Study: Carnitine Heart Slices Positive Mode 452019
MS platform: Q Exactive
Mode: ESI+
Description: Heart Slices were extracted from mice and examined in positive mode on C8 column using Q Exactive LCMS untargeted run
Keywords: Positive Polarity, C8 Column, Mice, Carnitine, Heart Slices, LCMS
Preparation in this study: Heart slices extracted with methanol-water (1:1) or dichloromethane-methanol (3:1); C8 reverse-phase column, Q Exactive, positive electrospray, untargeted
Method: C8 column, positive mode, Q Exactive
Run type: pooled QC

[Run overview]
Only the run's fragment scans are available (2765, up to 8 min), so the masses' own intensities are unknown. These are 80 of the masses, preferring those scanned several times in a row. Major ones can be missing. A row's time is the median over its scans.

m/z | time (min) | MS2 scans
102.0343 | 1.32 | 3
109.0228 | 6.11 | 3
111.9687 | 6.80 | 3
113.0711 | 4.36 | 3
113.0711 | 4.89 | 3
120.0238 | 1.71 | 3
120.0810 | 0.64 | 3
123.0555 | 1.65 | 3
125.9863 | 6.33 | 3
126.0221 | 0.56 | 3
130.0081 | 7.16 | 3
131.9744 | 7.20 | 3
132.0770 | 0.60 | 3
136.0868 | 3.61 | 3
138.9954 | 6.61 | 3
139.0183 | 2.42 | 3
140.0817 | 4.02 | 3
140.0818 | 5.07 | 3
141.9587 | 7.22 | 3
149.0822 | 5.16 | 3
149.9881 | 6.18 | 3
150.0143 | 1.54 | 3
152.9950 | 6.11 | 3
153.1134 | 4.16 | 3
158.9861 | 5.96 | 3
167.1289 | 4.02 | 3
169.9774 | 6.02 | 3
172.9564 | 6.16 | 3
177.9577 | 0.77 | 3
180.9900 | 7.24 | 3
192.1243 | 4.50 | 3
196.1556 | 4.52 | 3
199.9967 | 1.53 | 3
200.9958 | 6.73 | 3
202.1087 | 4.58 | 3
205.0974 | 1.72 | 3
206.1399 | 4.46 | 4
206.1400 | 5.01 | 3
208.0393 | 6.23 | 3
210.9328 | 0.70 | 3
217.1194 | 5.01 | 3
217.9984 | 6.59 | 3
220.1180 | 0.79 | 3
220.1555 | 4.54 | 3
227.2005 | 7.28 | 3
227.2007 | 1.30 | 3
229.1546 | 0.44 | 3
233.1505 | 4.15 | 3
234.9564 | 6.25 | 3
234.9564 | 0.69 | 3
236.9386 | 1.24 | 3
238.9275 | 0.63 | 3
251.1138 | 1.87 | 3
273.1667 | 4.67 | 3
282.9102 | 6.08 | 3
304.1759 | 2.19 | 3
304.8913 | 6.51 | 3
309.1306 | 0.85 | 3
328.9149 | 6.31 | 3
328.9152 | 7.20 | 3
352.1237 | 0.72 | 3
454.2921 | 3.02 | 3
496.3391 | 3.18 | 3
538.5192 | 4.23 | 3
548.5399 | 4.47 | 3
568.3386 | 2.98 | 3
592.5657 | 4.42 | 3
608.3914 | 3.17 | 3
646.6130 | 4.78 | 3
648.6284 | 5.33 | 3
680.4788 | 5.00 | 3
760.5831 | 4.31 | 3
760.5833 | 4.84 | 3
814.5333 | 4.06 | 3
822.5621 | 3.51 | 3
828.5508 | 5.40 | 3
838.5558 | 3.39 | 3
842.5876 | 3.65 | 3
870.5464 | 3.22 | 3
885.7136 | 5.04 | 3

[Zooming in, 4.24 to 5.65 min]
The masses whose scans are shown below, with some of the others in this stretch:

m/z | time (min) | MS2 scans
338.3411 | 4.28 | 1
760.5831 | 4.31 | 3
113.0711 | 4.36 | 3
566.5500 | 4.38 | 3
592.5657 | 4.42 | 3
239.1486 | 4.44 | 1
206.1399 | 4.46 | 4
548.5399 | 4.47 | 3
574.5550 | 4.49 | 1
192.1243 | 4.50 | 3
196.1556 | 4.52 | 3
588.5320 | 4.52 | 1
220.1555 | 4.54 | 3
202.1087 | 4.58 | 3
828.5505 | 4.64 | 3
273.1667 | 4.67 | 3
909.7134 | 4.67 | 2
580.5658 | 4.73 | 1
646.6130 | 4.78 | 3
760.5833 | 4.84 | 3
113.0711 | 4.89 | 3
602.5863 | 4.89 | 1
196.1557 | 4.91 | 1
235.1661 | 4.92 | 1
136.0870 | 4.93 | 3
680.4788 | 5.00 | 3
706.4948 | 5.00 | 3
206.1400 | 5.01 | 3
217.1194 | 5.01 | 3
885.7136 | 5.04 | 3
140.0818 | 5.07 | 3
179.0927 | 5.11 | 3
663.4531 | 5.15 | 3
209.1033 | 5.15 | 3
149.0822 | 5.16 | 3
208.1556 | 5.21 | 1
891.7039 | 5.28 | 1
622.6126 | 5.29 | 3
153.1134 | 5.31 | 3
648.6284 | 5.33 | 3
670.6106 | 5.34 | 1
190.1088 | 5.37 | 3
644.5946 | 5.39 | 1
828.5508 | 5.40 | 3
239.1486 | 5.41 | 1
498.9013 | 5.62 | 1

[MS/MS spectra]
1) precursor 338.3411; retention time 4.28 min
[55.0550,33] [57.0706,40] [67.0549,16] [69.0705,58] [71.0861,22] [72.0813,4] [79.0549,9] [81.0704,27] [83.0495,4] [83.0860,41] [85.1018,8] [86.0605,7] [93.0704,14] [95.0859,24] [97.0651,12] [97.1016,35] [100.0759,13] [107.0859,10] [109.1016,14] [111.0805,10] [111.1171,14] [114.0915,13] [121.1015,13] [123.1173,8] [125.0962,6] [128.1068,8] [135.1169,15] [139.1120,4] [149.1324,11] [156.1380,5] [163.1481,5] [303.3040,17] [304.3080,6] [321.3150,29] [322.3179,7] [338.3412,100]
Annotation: Ion formula C22H44NO+; adduct and structure open. (p = 1.00). Class: Fatty Acyls.
Fragment ions: 338.3412: C22H44NO+ (precursor); 321.3150: C22H41O+; 163.1481: C12H19+; 156.1380: C9H18NO+; 149.1324: C11H17+; 139.1120: C9H15O+; 135.1169: C10H15+; 128.1068: C7H14NO+; 125.0962: C8H13O+; 123.1173: C9H15+; 121.1015: C9H13+; 114.0915: C6H12NO+; 111.1171: C8H15+; 111.0805: C7H11O+; 109.1016: C8H13+; 107.0859: C8H11+; 100.0759: C5H10NO+; 97.1016: C7H13+; 97.0651: C6H9O+; 95.0859: C7H11+; 93.0704: C7H9+; 86.0605: C4H8NO+; 85.1018: C6H13+; 83.0860: C6H11+; 83.0495: C5H7O+; 81.0704: C6H9+; 79.0549: C6H7+; 72.0813: C4H10N+; 71.0861: C5H11+; 69.0705: C5H9+; 67.0549: C5H7+; 57.0706: C4H9+; 55.0550: C4H7+

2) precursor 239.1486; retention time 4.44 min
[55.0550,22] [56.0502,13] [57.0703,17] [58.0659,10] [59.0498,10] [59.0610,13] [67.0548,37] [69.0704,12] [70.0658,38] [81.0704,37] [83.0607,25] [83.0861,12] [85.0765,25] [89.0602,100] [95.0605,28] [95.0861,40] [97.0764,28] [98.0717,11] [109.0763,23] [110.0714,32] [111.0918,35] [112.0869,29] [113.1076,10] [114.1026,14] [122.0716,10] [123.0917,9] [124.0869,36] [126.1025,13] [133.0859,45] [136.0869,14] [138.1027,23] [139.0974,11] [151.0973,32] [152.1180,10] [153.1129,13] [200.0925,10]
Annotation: Low-mass fragments fit 152.1180 C8H14N3+, 138.1027 C7H12N3+, 136.0869 C7H10N3+, 126.1025 C6H12N3+, 124.0869 C6H10N3+, 123.0917 C7H11N2+, 122.0716 C6H8N3+, 114.1026 C5H12N3+, 113.1076 C6H13N2+, 112.0869 C5H10N3+, 111.0918 C6H11N2+, 110.0714 C5H8N3+, 109.0763 C6H9N2+, 98.0717 C4H8N3+, 97.0764 C5H9N2+, 95.0861 C7H11+, 95.0605 C5H7N2+, 89.0602 C4H9O2+, 85.0765 C4H9N2+, 83.0861 C6H11+, 83.0607 C4H7N2+, 81.0704 C6H9+, 70.0658 C4H8N+, 69.0704 C5H9+, 67.0548 C5H7+, 59.0610 C2H7N2+, 59.0498 C3H7O+, 58.0659 C3H8N+, 57.0703 C4H9+, 56.0502 C3H6N+, 55.0550 C4H7+. Commonly read as 110.0714 (histidine immonium), 89.0602 (polyethylene glycol unit), 70.0658 (proline immonium), though other structures fit.

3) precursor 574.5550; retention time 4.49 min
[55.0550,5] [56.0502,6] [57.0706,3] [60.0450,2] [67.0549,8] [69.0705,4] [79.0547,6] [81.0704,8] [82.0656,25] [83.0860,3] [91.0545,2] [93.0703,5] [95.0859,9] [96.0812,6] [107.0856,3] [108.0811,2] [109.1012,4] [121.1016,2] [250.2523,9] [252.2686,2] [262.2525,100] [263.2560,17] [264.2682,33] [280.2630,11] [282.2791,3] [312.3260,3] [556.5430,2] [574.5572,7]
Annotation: Level 3: Cer 38:2;O2 | C38H73NO3 | [M+H-H2O]+.
Fragment ions: 574.5572: C38H72NO2+ (precursor); 280.2630: C18H34NO+; 264.2682: C18H34N+; 262.2525: C18H32N+; 96.0812: C6H10N+; 95.0859: C7H11+; 93.0703: C7H9+; 82.0656: C5H8N+; 81.0704: C6H9+; 79.0547: C6H7+; 67.0549: C5H7+; 56.0502: C3H6N+; 55.0550: C4H7+

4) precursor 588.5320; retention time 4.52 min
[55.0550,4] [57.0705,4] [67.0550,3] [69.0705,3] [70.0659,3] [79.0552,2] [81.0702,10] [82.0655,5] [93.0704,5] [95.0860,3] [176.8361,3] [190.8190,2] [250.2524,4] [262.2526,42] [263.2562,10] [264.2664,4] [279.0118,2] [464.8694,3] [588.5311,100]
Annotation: Probably Cer 36:1;O2, C36H71NO3, as [M+Na]+. Another ion of the same compound would help confirm this. (p = 0.76).
Fragment ions: 588.5311: C36H71NNaO3+ (precursor); 264.2664: C16H35NNa+; 262.2526: C18H32N+; 250.2524: C15H33NNa+; 95.0860: C7H11+; 93.0704: C7H9+; 82.0655: C5H8N+; 81.0702: C6H9+; 79.0552: C6H7+; 70.0659: C4H8N+; 69.0705: C5H9+; 67.0550: C5H7+; 57.0705: C4H9+; 55.0550: C4H7+

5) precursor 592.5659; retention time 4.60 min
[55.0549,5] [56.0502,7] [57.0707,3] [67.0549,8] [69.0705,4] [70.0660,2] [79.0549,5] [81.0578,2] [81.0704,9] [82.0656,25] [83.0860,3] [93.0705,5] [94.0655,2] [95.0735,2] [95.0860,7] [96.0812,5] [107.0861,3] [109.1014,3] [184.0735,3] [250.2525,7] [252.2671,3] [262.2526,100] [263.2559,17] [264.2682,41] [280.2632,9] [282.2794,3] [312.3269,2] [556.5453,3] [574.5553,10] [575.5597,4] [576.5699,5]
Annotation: Appears at about the same time as scan 3, and the two masses fit one molecule, C38H73NO3, as [M+H-H2O]+ there and [M+H]+ here. Level 3: Cer 38:2;O2 | C38H73NO3 | [M+H]+.
Fragment ions: 574.5553: C38H72NO2+; 280.2632: C18H34NO+; 264.2682: C18H34N+; 262.2526: C18H32N+; 250.2525: C17H32N+; 96.0812: C6H10N+; 95.0860: C7H11+; 93.0705: C7H9+; 82.0656: C5H8N+; 81.0704: C6H9+; 79.0549: C6H7+; 69.0705: C5H9+; 67.0549: C5H7+; 56.0502: C3H6N+; 55.0549: C4H7+

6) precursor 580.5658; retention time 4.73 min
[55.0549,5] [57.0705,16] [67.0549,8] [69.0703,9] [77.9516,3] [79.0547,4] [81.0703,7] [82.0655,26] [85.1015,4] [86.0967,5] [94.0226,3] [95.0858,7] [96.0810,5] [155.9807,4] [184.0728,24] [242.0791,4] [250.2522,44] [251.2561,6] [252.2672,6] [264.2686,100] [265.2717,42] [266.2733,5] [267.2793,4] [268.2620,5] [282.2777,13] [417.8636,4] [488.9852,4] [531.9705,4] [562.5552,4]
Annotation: C37H74NO3+; most likely C37H73NO3 as [M+H]+. No structure assigned. (p = 0.97). Class: Sphingolipids.
Fragment ions: 264.2686: C18H34N+; 96.0810: C6H10N+; 95.0858: C7H11+; 86.0967: C5H12N+; 85.1015: C6H13+; 82.0655: C5H8N+; 81.0703: C6H9+; 69.0703: C5H9+; 67.0549: C5H7+; 57.0705: C4H9+; 55.0549: C4H7+

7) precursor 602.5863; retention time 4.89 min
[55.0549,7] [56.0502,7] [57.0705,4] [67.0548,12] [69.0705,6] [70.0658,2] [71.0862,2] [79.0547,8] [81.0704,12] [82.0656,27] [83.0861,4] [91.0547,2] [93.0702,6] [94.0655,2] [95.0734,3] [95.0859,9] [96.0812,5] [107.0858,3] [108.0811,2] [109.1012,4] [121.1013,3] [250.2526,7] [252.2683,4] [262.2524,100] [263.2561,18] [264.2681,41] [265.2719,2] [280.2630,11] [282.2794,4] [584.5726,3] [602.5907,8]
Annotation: Fragments are those of a ceramide. Mass fits Cer 40:2;O2, C40H77NO3, as [M+H-H2O]+.
Fragment ions: 602.5907: C40H76NO2+ (precursor); 282.2794: C18H36NO+; 280.2630: C18H34NO+; 264.2681: C18H34N+; 262.2524: C18H32N+; 250.2526: C17H32N+; 96.0812: C6H10N+; 95.0859: C7H11+; 93.0702: C7H9+; 83.0861: C6H11+; 82.0656: C5H8N+; 81.0704: C6H9+; 79.0547: C6H7+; 69.0705: C5H9+; 67.0548: C5H7+; 57.0705: C4H9+; 56.0502: C3H6N+; 55.0549: C4H7+

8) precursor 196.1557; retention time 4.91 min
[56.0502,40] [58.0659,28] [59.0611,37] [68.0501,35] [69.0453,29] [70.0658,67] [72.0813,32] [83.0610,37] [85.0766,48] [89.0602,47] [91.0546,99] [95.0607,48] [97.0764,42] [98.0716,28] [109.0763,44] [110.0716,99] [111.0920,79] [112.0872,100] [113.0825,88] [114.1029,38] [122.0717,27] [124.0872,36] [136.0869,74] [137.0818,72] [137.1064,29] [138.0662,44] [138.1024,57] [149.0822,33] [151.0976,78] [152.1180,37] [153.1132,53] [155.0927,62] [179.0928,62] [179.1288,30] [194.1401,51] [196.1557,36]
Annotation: Ion formula probably C9H18N5+. A better scan would help confirm this. (p = 0.86).
Fragment ions: 196.1557: C9H18N5+ (precursor); 179.1288: C9H15N4+; 153.1132: C7H13N4+; 152.1180: C8H14N3+; 151.0976: C7H11N4+; 138.1024: C7H12N3+; 137.0818: C6H9N4+; 136.0869: C7H10N3+; 124.0872: C6H10N3+; 122.0717: C6H8N3+; 114.1029: C5H12N3+; 113.0825: C4H9N4+; 112.0872: C5H10N3+; 111.0920: C6H11N2+; 110.0716: C5H8N3+; 109.0763: C6H9N2+; 98.0716: C4H8N3+; 97.0764: C5H9N2+; 95.0607: C5H7N2+; 85.0766: C4H9N2+; 83.0610: C4H7N2+; 72.0813: C4H10N+; 70.0658: C4H8N+; 69.0453: C3H5N2+; 68.0501: C4H6N+; 59.0611: C2H7N2+; 58.0659: C3H8N+; 56.0502: C3H6N+

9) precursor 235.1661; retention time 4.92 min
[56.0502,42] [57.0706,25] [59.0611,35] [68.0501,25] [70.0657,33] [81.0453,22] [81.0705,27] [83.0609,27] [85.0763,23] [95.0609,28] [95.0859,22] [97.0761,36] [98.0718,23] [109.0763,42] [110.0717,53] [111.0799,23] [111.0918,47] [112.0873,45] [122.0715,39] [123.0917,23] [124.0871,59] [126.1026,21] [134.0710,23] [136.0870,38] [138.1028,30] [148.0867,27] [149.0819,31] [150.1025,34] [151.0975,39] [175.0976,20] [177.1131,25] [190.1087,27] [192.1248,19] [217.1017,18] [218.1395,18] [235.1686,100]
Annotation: Ion formula C11H19N6+; adduct and structure open. Another ion of the same compound would help confirm this. (p = 0.97).
Fragment ions: 235.1686: C11H19N6+ (precursor); 192.1248: C9H14N5+; 190.1087: C9H12N5+; 175.0976: C9H11N4+; 151.0975: C7H11N4+; 150.1025: C8H12N3+; 149.0819: C7H9N4+; 148.0867: C8H10N3+; 138.1028: C7H12N3+; 136.0870: C7H10N3+; 134.0710: C7H8N3+; 126.1026: C6H12N3+; 124.0871: C6H10N3+; 123.0917: C7H11N2+; 122.0715: C6H8N3+; 112.0873: C5H10N3+; 111.0918: C6H11N2+; 110.0717: C5H8N3+; 109.0763: C6H9N2+; 98.0718: C4H8N3+; 97.0761: C5H9N2+; 95.0859: C7H11+; 95.0609: C5H7N2+; 85.0763: C4H9N2+; 83.0609: C4H7N2+; 81.0705: C6H9+; 81.0453: C4H5N2+; 70.0657: C4H8N+; 68.0501: C4H6N+; 59.0611: C2H7N2+; 57.0706: C4H9+; 56.0502: C3H6N+

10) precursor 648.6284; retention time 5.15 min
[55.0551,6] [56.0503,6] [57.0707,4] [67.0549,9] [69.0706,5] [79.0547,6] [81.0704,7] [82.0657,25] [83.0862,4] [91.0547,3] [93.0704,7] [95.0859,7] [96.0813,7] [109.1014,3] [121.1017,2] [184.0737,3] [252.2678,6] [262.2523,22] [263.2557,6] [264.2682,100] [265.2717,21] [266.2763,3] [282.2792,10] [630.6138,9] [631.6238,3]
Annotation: Fragments are those of a ceramide. Mass fits Cer 18:1;O2/24:1, C42H81NO3, as [M+H]+.
Fragment ions: 282.2792: C18H36NO+; 264.2682: C18H34N+; 96.0813: C6H10N+; 95.0859: C7H11+; 93.0704: C7H9+; 82.0657: C5H8N+; 81.0704: C6H9+; 79.0547: C6H7+; 69.0706: C5H9+; 67.0549: C5H7+; 56.0503: C3H6N+; 55.0551: C4H7+

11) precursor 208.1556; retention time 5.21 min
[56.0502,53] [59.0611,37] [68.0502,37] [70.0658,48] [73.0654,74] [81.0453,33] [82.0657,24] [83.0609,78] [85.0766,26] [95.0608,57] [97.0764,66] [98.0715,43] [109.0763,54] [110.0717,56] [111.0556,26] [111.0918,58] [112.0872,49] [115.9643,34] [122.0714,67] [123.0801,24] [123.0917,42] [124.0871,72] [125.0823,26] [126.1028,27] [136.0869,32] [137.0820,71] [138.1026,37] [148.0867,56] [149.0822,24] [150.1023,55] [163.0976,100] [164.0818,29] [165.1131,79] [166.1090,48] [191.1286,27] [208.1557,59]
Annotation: Ion formula C10H18N5+; adduct and structure open. Another ion of the same compound would help confirm this. (p = 0.92).
Fragment ions: 208.1557: C10H18N5+ (precursor); 166.1090: C7H12N5+; 165.1131: C8H13N4+; 163.0976: C8H11N4+; 150.1023: C8H12N3+; 149.0822: C7H9N4+; 148.0867: C8H10N3+; 138.1026: C7H12N3+; 137.0820: C6H9N4+; 136.0869: C7H10N3+; 126.1028: C6H12N3+; 125.0823: C5H9N4+; 124.0871: C6H10N3+; 123.0917: C7H11N2+; 123.0801: C6H9N3+•; 122.0714: C6H8N3+; 112.0872: C5H10N3+; 111.0918: C6H11N2+; 110.0717: C5H8N3+; 109.0763: C6H9N2+; 98.0715: C4H8N3+; 97.0764: C5H9N2+; 95.0608: C5H7N2+; 85.0766: C4H9N2+; 83.0609: C4H7N2+; 82.0657: C5H8N+; 81.0453: C4H5N2+; 70.0658: C4H8N+; 68.0502: C4H6N+; 59.0611: C2H7N2+; 56.0502: C3H6N+

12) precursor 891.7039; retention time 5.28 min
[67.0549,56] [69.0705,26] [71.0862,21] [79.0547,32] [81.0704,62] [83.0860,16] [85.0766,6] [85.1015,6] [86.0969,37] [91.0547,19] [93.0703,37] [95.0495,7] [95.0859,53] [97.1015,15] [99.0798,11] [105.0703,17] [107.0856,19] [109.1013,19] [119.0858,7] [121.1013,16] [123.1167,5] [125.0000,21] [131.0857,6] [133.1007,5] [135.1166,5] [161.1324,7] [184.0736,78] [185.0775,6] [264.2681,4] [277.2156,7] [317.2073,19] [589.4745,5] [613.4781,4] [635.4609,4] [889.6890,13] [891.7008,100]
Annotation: Low-mass fragments fit 161.1324 C12H17+, 135.1166 C10H15+, 131.0857 C10H11+, 123.1167 C9H15+, 121.1013 C9H13+, 119.0858 C9H11+, 109.1013 C8H13+, 107.0856 C8H11+, 105.0703 C8H9+, 97.1015 C7H13+, 95.0859 C7H11+, 95.0495 C6H7O+, 93.0703 C7H9+, 91.0547 C7H7+, 86.0969 C5H12N+, 85.1015 C6H13+, 85.0766 C4H9N2+, 83.0860 C6H11+, 81.0704 C6H9+, 79.0547 C6H7+, 71.0862 C5H11+, 69.0705 C5H9+, 67.0549 C5H7+. Commonly read as 91.0547 (benzyl or tropylium), though other structures fit.

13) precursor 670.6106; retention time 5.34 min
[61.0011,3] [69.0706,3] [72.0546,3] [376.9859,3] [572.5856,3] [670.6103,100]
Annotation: Elutes with scan 10, and the two masses fit one molecule, C42H81NO3, as [M+H]+ there and [M+Na]+ here. The ion is then C42H81NNaO3+.

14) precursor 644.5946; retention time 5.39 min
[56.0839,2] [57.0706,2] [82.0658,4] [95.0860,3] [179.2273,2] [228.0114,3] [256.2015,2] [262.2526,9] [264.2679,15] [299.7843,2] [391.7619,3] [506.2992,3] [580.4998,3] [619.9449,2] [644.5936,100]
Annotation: Lipid Cer 40:1;O2 (C40H79NO3, [M+Na]+); chains and positions are not fixed. Another ion of the same compound would help confirm this. (p = 0.90).
Fragment ions: 644.5936: C40H79NNaO3+ (precursor); 264.2679: C16H35NNa+; 262.2526: C18H32N+; 95.0860: C7H11+; 82.0658: C5H8N+; 57.0706: C4H9+

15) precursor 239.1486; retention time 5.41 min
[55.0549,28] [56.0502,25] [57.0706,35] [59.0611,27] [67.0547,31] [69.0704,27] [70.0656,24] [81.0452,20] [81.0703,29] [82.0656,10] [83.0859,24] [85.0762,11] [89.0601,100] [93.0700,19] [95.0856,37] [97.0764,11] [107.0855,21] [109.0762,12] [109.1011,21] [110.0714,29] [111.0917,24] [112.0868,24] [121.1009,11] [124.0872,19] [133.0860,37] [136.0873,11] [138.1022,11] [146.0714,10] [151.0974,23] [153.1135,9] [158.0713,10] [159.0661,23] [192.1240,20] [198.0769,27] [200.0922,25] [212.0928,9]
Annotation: Low-mass fragments fit 153.1135 C7H13N4+, 138.1022 C7H12N3+, 136.0873 C7H10N3+, 124.0872 C6H10N3+, 112.0868 C5H10N3+, 111.0917 C6H11N2+, 110.0714 C5H8N3+, 109.0762 C6H9N2+, 97.0764 C5H9N2+, 89.0601 C4H9O2+, 85.0762 C4H9N2+, 83.0859 C6H11+, 82.0656 C5H8N+, 81.0703 C6H9+, 70.0656 C4H8N+, 69.0704 C5H9+, 67.0547 C5H7+, 59.0611 C2H7N2+, 57.0706 C4H9+, 56.0502 C3H6N+, 55.0549 C4H7+. Commonly read as 110.0714 (histidine immonium), 89.0601 (polyethylene glycol unit), 70.0656 (proline immonium), though other structures fit.

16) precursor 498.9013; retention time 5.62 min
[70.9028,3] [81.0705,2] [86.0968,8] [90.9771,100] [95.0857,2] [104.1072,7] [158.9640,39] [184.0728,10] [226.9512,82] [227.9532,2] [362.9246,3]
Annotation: Likely salt cluster ion. (p = 0.96)

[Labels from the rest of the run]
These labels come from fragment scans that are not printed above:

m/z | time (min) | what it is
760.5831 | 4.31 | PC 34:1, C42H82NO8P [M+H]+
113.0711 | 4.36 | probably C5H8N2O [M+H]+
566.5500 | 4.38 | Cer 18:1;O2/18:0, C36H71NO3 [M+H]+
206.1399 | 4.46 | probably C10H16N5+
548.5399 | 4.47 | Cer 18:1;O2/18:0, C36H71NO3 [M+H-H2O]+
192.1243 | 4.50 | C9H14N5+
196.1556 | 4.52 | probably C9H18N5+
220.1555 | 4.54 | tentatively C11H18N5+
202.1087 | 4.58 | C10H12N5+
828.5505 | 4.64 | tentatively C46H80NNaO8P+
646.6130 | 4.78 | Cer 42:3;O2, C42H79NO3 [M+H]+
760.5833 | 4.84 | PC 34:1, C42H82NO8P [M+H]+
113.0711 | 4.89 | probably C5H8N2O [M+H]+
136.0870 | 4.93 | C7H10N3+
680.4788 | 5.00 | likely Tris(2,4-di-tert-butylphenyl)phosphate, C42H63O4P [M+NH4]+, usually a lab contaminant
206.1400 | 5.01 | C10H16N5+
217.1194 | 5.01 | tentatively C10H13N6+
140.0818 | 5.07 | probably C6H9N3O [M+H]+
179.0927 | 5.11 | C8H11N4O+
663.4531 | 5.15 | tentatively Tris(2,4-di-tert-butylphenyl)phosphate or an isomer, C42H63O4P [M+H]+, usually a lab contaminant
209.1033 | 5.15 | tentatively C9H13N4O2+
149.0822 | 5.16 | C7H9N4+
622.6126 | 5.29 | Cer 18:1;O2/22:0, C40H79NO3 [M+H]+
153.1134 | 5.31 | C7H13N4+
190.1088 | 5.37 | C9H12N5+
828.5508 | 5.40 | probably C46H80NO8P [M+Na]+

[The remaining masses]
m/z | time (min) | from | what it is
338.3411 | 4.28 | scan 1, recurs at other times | C22H44NO+ (perhaps background, or a peak's tail)
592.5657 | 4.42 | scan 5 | Cer 38:2;O2, C38H73NO3 [M+H]+
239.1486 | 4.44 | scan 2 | unassigned
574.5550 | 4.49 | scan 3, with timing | probably [M+H-H2O]+ of the molecule that gives 592.5657 (Cer 38:2;O2)
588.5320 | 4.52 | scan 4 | likely Cer 36:1;O2, C36H71NO3 [M+Na]+
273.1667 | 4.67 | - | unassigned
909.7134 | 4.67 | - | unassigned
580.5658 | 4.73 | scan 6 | probably C37H73NO3 [M+H]+
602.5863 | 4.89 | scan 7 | Cer 40:2;O2, C40H77NO3 [M+H-H2O]+
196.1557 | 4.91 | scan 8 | tentatively C9H18N5+
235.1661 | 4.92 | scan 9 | probably C11H19N6+
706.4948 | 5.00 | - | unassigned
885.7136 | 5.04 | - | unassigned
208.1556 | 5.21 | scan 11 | probably C10H18N5+
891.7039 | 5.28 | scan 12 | unassigned
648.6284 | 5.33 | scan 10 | Cer 18:1;O2/24:1, C42H81NO3 [M+H]+
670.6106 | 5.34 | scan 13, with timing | probably [M+Na]+ of the molecule that gives 648.6284 (Cer 18:1;O2/24:1)
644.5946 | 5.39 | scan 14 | likely Cer 40:1;O2, C40H79NO3 [M+Na]+
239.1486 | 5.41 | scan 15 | unassigned
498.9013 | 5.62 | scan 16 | probably a salt cluster ion

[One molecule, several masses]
- At 4.42 min, 2 masses probably come from one molecule, Cer 38:2;O2 (C38H73NO3): 592.5657 [M+H]+ and 574.5550 [M+H-H2O]+.
- At 5.33 min, 2 masses probably come from one molecule, Cer 18:1;O2/24:1 (C42H81NO3): 648.6284 [M+H]+ and 670.6106 [M+Na]+.